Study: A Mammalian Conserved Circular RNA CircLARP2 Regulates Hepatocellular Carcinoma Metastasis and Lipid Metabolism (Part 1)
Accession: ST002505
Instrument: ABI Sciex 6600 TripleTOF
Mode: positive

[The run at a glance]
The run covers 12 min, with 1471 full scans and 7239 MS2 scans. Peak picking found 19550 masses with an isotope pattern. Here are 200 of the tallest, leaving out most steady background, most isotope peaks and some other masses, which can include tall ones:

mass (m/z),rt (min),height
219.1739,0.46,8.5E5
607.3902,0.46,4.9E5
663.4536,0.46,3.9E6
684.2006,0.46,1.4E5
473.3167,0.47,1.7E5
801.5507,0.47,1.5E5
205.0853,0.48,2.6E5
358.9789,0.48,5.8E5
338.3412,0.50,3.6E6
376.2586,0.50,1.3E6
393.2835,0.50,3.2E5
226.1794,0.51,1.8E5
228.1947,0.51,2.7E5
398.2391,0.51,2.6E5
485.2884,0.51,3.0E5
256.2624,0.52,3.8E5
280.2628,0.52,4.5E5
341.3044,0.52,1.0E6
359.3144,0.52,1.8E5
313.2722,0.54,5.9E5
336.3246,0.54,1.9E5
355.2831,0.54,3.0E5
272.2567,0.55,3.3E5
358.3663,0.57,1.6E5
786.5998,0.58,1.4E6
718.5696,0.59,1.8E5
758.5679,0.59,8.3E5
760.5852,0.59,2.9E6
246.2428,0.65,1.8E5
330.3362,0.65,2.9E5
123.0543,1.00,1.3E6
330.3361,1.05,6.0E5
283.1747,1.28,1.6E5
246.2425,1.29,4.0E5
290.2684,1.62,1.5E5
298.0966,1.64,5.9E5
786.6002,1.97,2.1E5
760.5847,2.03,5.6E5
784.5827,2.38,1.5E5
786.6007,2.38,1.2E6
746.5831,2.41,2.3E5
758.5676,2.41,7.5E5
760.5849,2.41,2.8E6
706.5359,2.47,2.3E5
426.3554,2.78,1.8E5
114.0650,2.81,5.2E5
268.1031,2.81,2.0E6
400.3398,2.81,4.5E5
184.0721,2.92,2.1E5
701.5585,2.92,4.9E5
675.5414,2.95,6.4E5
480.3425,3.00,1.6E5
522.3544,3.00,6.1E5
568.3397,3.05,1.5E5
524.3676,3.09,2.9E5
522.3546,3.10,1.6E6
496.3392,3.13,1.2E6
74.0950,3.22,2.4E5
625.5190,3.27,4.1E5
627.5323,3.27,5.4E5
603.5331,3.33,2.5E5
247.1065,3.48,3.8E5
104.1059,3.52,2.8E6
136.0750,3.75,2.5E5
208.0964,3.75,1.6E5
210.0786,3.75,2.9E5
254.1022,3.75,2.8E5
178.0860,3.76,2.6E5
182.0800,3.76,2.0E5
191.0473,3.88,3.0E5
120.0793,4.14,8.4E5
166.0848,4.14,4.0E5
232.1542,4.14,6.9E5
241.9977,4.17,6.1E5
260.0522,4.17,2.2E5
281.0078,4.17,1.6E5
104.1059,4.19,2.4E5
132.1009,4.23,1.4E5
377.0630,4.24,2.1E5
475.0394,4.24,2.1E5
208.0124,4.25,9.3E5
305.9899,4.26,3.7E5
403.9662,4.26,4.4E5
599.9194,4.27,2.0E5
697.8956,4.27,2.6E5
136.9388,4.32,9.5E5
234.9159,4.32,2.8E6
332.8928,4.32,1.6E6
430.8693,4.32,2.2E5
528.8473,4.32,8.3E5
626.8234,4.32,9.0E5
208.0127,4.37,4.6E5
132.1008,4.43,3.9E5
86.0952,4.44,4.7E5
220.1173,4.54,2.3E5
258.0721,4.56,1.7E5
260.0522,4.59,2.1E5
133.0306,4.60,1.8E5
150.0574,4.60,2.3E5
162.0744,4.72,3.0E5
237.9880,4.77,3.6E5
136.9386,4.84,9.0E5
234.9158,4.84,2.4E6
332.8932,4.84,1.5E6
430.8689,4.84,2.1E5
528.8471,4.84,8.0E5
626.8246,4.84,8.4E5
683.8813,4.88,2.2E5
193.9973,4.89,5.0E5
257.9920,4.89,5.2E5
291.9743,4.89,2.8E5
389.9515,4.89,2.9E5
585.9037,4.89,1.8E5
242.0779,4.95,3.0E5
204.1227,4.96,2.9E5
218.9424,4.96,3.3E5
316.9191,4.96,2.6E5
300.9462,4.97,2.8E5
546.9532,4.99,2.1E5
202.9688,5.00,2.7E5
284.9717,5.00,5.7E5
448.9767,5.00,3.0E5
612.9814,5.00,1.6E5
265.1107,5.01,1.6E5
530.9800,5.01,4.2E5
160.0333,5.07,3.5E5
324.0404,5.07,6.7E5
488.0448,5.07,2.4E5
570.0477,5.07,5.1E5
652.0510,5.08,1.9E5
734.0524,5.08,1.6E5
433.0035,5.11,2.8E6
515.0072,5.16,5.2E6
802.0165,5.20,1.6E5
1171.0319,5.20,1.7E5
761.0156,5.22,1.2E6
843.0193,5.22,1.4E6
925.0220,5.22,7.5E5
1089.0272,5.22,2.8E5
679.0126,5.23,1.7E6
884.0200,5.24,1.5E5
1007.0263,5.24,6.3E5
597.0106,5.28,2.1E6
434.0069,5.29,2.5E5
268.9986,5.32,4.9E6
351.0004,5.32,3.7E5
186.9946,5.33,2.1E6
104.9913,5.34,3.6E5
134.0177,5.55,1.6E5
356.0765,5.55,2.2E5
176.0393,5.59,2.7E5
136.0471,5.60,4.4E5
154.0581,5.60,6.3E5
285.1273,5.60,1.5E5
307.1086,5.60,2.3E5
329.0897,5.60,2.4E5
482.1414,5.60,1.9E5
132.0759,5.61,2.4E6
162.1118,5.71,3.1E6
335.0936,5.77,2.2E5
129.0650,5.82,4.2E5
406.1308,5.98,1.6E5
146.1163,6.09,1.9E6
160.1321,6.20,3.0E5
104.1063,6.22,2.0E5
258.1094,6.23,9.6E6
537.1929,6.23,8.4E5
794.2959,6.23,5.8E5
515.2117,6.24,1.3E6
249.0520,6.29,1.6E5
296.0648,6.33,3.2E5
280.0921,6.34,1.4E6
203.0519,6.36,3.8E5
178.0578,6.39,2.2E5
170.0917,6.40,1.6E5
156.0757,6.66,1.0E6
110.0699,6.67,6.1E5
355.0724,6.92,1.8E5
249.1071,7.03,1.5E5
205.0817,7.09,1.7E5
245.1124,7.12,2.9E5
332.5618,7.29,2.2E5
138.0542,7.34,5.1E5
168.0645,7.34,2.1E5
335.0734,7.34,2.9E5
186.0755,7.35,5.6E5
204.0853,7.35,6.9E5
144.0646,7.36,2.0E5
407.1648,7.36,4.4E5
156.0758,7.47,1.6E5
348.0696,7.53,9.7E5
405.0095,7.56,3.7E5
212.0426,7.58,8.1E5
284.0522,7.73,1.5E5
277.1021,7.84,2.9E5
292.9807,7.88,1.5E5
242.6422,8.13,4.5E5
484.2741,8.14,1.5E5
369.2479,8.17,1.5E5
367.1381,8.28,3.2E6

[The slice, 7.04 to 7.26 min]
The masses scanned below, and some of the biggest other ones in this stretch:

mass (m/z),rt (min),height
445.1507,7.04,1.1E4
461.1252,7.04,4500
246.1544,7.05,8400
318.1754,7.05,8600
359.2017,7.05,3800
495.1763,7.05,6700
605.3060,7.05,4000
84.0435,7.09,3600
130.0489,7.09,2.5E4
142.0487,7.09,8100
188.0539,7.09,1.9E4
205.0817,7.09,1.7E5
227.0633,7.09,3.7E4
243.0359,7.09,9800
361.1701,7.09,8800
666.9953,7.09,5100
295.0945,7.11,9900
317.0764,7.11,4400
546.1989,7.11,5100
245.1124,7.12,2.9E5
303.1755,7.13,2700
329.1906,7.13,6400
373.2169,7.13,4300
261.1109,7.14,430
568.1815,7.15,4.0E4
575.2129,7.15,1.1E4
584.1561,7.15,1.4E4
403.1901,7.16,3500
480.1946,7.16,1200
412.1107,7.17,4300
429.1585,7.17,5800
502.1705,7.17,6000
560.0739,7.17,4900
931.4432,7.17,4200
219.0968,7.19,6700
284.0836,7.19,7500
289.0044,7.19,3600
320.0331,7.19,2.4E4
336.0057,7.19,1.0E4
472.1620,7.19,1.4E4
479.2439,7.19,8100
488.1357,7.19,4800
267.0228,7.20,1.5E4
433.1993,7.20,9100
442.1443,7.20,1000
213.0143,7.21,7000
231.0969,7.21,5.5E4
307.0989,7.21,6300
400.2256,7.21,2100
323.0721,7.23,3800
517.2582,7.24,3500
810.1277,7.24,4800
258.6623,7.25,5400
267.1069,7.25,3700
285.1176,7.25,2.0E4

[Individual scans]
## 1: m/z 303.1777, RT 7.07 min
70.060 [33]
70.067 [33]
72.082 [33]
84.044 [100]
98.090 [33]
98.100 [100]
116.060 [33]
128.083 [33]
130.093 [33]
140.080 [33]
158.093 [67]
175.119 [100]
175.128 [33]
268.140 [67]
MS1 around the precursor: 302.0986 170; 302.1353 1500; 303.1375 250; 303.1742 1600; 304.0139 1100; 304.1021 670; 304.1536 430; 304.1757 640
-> Tentative composition C11H23N6O4+. The call may need more than this one scan. Confidence 0.55.
Assigned peaks: 72.082: C4H10N+; 84.044: C4H6NO+; 128.083: C5H10N3O+ (loss of C6H13N3O3); 158.093: C6H12N3O2+ (loss of C5H11N3O2); 175.119: C6H15N4O2+ (loss of C5H8N2O2); 268.140: C11H18N5O3+ (loss of H2O + NH3)

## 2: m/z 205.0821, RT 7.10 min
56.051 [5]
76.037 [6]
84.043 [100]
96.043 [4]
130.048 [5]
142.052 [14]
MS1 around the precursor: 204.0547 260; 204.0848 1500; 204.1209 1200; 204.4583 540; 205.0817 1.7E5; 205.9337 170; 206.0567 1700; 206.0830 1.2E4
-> Tentative composition C7H13N2O5+. Another ion of the same compound would help confirm this. Confidence 0.78.
Assigned peaks: 84.043: C4H6NO+ (loss of C3H7NO4)

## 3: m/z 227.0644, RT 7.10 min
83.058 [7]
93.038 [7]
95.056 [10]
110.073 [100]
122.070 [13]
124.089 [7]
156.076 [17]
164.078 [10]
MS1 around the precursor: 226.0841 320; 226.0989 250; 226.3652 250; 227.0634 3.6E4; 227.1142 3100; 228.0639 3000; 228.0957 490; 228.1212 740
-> Appears at about the same time as scan 2, and the two masses fit one molecule, C7H12N2O5, as [M+H]+ there and [M+Na]+ here. Likely Glutamylglycine, NC(CCC(=O)NCC(=O)O)C(=O)O (C7H12N2O5, [M+Na]+). Another ion of the same compound would help confirm this. Confidence 0.73.
Assigned peaks: 83.058: C2H8N2Na+ (loss of C5H4O5)

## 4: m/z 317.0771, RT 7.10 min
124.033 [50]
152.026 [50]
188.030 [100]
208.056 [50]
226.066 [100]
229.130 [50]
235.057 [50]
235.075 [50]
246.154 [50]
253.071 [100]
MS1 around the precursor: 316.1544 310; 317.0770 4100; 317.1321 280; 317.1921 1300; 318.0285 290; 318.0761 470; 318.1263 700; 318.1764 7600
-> [M+Na]+ of C10H18N2O6S; best candidate, uncertain: gamma-Glutamyl-methionine sulfoxide, C[S+]([O-])CCC(NC(=O)CCC(N)C(=O)O)C(=O)O. Confidence 0.50. Likely class: Carboxylic acids and derivatives. Another ion of the same compound would help confirm this.
Assigned peaks: 208.056: C8H11NNaO4+ (loss of C2H7NO2S); 235.075: C8H15N2O4S+ (loss of C2H3NaO2)

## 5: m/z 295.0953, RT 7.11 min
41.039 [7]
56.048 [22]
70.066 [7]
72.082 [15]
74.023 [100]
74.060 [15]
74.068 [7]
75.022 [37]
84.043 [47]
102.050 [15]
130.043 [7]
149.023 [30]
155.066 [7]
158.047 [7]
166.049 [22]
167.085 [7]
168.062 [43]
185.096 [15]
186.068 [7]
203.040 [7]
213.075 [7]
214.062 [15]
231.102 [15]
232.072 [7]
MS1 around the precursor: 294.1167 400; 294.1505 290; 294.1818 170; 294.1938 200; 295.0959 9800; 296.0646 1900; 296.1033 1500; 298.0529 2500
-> Comes out with scan 4, and together they fit one molecule, C10H18N2O6S, as [M+Na]+ there and [M+H]+ here. So this ion is probably C10H19N2O6S+.
Chance of each structure for C10H18N2O6S [M+H]+: gamma-Glutamyl-methionine sulfoxide, C[S+]([O-])CCC(NC(=O)CCC(N)C(=O)O)C(=O)O (54%); C[S+]([O-])CCC(NC(=O)C(N)CCC(=O)O)C(=O)O (4%); other (42%)
Assigned peaks: 41.039: C3H5+; 70.066: C4H8N+; 72.082: C4H10N+; 74.023: C2H4NO2+; 74.060: C3H8NO+; 84.043: C4H6NO+; 149.023: C8H5O3+; 155.066: C3H11N2O5+ (loss of C7H8OS); 166.049: C8H8NO3+; 167.085: C5H15N2O2S+ (loss of C5H4O4); 213.075: C10H13O5+

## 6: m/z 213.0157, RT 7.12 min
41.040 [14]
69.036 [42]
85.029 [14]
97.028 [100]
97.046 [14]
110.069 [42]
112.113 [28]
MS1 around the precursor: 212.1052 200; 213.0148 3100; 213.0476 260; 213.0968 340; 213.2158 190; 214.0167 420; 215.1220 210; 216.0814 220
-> Composition C5H10O7P+; not identified further. Confidence 0.99.
Assigned peaks: 41.040: C3H5+ (loss of C2H5O7P); 85.029: C4H5O2+ (loss of CH5O5P); 97.028: C5H5O2+

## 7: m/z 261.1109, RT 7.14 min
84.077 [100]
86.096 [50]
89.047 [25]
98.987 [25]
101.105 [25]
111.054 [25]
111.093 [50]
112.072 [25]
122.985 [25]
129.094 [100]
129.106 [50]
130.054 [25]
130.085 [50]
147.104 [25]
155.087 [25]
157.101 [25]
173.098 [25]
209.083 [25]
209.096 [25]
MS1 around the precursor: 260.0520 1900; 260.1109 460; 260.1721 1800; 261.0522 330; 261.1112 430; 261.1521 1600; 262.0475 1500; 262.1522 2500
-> By mass alone: 157.101 C12H13+, 111.093 C6H11N2+, 86.096 C5H12N+. Possible markers: 86.096 (leucine or isoleucine immonium). The spectrum may be mixed.

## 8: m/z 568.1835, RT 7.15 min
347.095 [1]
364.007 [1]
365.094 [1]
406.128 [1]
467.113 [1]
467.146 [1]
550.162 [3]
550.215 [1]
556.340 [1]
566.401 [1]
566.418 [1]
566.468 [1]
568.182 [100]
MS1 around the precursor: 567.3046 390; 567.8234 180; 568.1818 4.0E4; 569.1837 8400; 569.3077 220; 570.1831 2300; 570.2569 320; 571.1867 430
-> Tentative composition C20H35NNaO16+. Another ion of the same compound would help confirm this.

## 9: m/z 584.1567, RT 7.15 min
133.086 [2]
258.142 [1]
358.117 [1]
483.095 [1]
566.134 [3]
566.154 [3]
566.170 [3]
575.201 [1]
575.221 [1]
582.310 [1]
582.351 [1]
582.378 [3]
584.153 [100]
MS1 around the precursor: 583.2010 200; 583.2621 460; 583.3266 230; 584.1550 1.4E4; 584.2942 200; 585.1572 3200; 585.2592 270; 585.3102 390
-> Tentative composition C20H35KNO16+. Another ion of the same compound would help confirm this.

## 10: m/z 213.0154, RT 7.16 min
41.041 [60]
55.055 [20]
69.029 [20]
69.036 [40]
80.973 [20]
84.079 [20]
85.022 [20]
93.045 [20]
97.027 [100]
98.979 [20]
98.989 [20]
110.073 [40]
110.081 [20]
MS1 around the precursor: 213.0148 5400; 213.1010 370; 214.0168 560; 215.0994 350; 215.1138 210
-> Losses from the precursor: C5H8O4 to 80.973. By mass alone: 55.055 C4H7+.

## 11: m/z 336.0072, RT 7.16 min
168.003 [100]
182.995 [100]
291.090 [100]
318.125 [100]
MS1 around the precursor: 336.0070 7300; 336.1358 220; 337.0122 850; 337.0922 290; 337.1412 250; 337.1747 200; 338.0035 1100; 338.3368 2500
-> [M+K]+ of C8H15N3O5S2; probably Cystinylglycine, NC(CSSCC(N)C(=O)NCC(=O)O)C(=O)O or a near isomer. Confidence 0.77. Likely class: Carboxylic acids and derivatives. Another ion of the same compound would help confirm this.

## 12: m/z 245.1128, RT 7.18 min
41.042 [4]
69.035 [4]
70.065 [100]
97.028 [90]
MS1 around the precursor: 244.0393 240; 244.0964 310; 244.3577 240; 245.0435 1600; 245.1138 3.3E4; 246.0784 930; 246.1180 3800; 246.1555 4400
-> Tentative composition C10H17N2O5+. Confidence 0.78. Likely class: Carboxylic acids and derivatives.
Chance of each structure for C10H16N2O5 [M+H]+: Prolylglutamic acid, O=C(O)CCC(NC(=O)C1CCCN1)C(=O)O (12%); other (88%)
Assigned peaks: 69.035: C4H5O+ (loss of C6H12N2O4); 70.065: C4H8N+ (loss of C6H9NO5); 97.028: C5H5O2+ (loss of C5H12N2O3)

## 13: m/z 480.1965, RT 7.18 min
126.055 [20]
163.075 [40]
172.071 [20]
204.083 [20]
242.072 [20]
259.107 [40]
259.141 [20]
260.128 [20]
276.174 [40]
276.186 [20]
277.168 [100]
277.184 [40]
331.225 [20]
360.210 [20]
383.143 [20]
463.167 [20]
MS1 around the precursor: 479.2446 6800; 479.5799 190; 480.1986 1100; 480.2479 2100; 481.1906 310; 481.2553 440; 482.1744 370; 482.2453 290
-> Formula candidates: C22H30N3O9+, score 0.47. The spectrum may be mixed.

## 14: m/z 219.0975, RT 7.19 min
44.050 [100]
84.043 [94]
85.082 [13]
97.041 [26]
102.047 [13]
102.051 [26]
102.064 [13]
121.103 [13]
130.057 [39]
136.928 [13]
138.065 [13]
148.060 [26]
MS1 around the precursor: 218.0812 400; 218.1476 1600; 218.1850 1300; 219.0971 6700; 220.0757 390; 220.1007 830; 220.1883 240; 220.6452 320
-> [M+H]+ of C8H14N2O5; best candidate, uncertain: CC(NC(=O)CCC(N)C(=O)O)C(=O)O. The call may need more than this one scan. Confidence 0.51.
Chance of each structure for C8H14N2O5 [M+H]+: CC(NC(=O)CCC(N)C(=O)O)C(=O)O (51%); other (49%)
Assigned peaks: 44.050: C2H6N+ (loss of C6H9NO5); 84.043: C4H6NO+ (loss of C4H9NO4); 97.041: C4H5N2O+ (loss of C4H10O4); 148.060: C5H10NO4+ (loss of C3H5NO)

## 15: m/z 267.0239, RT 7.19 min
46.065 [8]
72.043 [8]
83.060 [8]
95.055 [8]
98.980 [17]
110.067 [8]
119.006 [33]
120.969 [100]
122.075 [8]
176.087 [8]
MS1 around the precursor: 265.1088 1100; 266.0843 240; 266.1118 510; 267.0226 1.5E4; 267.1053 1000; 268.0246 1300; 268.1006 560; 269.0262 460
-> Composition C6H13NaO8P+; not identified further. Another ion of the same compound would help confirm this. Confidence 0.94.
Assigned peaks: 120.969: C2H2O4P+

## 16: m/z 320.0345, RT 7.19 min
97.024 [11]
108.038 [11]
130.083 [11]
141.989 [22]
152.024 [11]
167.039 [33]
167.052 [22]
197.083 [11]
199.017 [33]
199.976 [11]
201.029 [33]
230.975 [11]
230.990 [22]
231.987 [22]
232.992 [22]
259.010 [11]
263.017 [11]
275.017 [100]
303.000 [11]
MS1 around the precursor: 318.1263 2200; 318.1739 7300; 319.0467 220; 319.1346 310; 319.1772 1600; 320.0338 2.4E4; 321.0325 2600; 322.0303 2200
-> Appears at about the same time as scan 11, and together they fit one molecule, C8H15N3O5S2, as [M+K]+ there and [M+Na]+ here. The ion is then C8H15N3NaO5S2+.
Assigned peaks: 152.024: C4H7N3NaS+ (loss of C4H8O5S); 199.017: C7H7N2O3S+; 201.029: C5H10N2NaO3S+ (loss of C3H5NO2S); 230.975: C6H8NaO4S2+ (loss of C2H7N3O); 230.990: C7H7N2O3S2+; 263.017: C8H11N2O4S2+

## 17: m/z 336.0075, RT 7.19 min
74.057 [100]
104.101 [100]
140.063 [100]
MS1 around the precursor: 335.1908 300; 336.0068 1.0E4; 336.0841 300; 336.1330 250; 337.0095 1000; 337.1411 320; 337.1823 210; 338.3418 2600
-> Composition C8H15KN3O5S2+; not identified further. Another ion of the same compound would help confirm this. Much of the strong signal is not assigned to this ion.

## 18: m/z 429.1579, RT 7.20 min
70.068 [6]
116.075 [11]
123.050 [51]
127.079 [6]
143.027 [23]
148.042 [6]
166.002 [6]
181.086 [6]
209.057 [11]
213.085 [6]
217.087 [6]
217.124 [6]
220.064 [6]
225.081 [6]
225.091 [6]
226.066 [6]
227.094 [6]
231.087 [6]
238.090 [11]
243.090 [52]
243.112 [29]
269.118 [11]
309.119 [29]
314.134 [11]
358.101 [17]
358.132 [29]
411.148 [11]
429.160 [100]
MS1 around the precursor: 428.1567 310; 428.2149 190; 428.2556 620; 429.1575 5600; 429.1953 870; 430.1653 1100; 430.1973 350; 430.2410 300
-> Losses from the precursor: H2O to 411.148.

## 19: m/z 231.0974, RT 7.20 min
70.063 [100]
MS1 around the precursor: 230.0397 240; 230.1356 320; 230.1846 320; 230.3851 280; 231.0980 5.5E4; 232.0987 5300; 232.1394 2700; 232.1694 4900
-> Tentative composition C9H15N2O5+. A better scan would help confirm this.

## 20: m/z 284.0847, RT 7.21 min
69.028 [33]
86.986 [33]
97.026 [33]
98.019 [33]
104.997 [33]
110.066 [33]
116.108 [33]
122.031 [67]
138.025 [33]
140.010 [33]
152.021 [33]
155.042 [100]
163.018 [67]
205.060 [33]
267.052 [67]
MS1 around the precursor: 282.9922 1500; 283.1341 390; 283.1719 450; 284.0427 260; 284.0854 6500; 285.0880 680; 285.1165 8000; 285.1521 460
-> Likely formula C9H15N3O6 ([M+Na]+, ion C9H15N3NaO6+). Another ion of the same compound would help confirm this. Confidence 0.82.
Assigned peaks: 97.026: C3H6NaO2+ (loss of C6H9N3O4); 122.031: C3H5N3NaO+ (loss of C6H10O5); 155.042: C4H8N2NaO3+ (loss of C5H7NO3); 205.060: C8H10N2NaO3+ (loss of CH5NO3)

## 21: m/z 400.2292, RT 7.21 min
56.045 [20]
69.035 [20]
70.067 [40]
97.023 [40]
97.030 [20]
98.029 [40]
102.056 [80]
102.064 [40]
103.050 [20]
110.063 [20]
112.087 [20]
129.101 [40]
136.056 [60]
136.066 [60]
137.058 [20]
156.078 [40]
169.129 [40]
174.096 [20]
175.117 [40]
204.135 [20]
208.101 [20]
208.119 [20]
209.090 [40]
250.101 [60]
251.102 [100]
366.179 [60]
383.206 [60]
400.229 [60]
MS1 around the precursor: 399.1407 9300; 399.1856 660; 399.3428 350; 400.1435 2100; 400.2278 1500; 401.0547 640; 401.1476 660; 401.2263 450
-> By mass alone: 102.056 C4H8NO2+, 69.035 C4H5O+. The spectrum may be mixed.

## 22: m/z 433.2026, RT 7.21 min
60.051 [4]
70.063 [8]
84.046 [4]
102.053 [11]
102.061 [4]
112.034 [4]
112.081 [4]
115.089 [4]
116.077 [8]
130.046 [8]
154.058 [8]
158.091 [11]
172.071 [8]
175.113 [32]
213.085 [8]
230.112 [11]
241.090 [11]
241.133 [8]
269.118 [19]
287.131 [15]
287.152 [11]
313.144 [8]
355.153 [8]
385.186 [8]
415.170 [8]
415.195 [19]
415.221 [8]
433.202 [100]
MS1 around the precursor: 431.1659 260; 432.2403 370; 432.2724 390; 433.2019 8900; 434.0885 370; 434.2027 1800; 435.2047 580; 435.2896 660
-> Formula candidates: C19H30N4NaO6+, score 0.19.

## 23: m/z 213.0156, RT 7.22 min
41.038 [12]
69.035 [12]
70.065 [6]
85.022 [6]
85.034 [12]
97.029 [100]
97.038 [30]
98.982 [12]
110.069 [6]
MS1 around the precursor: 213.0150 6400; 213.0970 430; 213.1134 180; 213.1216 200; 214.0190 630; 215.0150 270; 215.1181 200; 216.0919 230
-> Composition C5H10O7P+; not identified further. Confidence 0.99.
Assigned peaks: 41.038: C3H5+ (loss of C2H5O7P); 69.035: C4H5O+ (loss of CH5O6P); 97.029: C5H5O2+

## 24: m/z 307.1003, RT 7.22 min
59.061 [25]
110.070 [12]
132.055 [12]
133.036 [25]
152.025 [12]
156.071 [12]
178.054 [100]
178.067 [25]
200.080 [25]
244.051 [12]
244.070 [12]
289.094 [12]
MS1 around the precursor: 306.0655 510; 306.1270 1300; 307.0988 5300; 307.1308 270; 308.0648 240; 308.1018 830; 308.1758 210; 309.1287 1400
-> Composition C11H16N4NaO5+; not identified further. Another ion of the same compound would help confirm this.

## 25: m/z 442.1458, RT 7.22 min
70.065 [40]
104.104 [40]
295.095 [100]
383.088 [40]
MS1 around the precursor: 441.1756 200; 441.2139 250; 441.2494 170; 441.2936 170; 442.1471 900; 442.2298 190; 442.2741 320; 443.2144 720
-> Tentative composition C19H20N7O6+. Confidence 0.52.
Assigned peaks: 70.065: C4H8N+

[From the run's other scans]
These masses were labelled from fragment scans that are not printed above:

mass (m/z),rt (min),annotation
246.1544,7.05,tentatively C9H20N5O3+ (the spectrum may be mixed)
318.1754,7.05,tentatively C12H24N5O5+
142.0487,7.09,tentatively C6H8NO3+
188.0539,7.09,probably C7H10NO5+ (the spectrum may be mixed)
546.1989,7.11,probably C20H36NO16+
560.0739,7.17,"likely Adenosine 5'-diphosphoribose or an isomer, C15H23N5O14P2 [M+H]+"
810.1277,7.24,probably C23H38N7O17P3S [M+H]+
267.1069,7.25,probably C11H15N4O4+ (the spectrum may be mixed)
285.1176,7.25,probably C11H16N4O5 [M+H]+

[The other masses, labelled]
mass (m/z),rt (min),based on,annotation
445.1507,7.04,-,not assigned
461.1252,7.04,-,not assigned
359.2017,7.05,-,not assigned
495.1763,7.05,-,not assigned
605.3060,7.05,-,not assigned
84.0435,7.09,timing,probably an in-source fragment of the molecule that gives 303.1755 (tentatively C11H23N6O4+)
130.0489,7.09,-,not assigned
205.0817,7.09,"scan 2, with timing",probably [M+H]+ of the molecule that gives 227.0633 (likely Glutamylglycine)
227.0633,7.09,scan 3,"likely Glutamylglycine, C7H12N2O5 [M+Na]+"
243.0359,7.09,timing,probably [M+K]+ of the molecule that gives 227.0633 (likely Glutamylglycine)
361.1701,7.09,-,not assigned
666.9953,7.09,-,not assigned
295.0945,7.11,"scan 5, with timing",probably [M+H]+ of the molecule that gives 317.0764 (tentatively gamma-Glutamyl-methionine sulfoxide)
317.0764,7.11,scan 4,"tentatively gamma-Glutamyl-methionine sulfoxide, C10H18N2O6S [M+Na]+"
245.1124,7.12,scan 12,tentatively C10H17N2O5+
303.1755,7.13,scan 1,tentatively C11H23N6O4+
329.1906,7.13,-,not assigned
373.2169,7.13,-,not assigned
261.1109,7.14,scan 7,not assigned
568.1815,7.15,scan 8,tentatively C20H35NNaO16+
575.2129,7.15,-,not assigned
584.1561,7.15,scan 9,tentatively C20H35KNO16+
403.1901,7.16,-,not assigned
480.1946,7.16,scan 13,not assigned
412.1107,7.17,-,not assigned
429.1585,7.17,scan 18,not assigned
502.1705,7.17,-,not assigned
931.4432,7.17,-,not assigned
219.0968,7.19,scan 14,"tentatively CC(NC(=O)CCC(N)C(=O)O)C(=O)O, C8H14N2O5 [M+H]+"
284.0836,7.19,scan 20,probably C9H15N3O6 [M+Na]+
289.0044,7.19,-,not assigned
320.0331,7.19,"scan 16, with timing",probably [M+Na]+ of the molecule that gives 336.0057 (likely Cystinylglycine or an isomer)
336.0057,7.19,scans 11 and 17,"likely Cystinylglycine or an isomer, C8H15N3O5S2 [M+K]+"
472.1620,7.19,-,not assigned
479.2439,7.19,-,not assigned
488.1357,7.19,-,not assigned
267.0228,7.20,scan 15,probably C6H13NaO8P+
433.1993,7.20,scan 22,not assigned
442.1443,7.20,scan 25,tentatively C19H20N7O6+
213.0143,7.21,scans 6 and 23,C5H10O7P+
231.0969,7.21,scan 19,tentatively C9H15N2O5+
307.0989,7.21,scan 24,probably C11H16N4NaO5+
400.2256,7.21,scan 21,not assigned
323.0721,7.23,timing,probably [M+K]+ of the molecule that gives 285.1176 (C11H16N4O5)
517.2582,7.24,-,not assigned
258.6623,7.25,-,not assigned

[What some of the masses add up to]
- At 7.09 min, 3 masses probably come from one molecule, likely Glutamylglycine (C7H12N2O5): 227.0633 [M+Na]+, 205.0817 [M+H]+ and 243.0359 [M+K]+.
- At 7.11 min, 2 masses probably come from one molecule, tentatively gamma-Glutamyl-methionine sulfoxide (C10H18N2O6S): 317.0764 [M+Na]+ and 295.0945 [M+H]+.
- At 7.19 min, 2 masses probably come from one molecule, likely Cystinylglycine or an isomer (C8H15N3O5S2): 336.0057 [M+K]+ and 320.0331 [M+Na]+.
- At 7.25 min, 2 masses probably come from one molecule, C11H16N4O5: 285.1176 [M+H]+ and 323.0721 [M+K]+.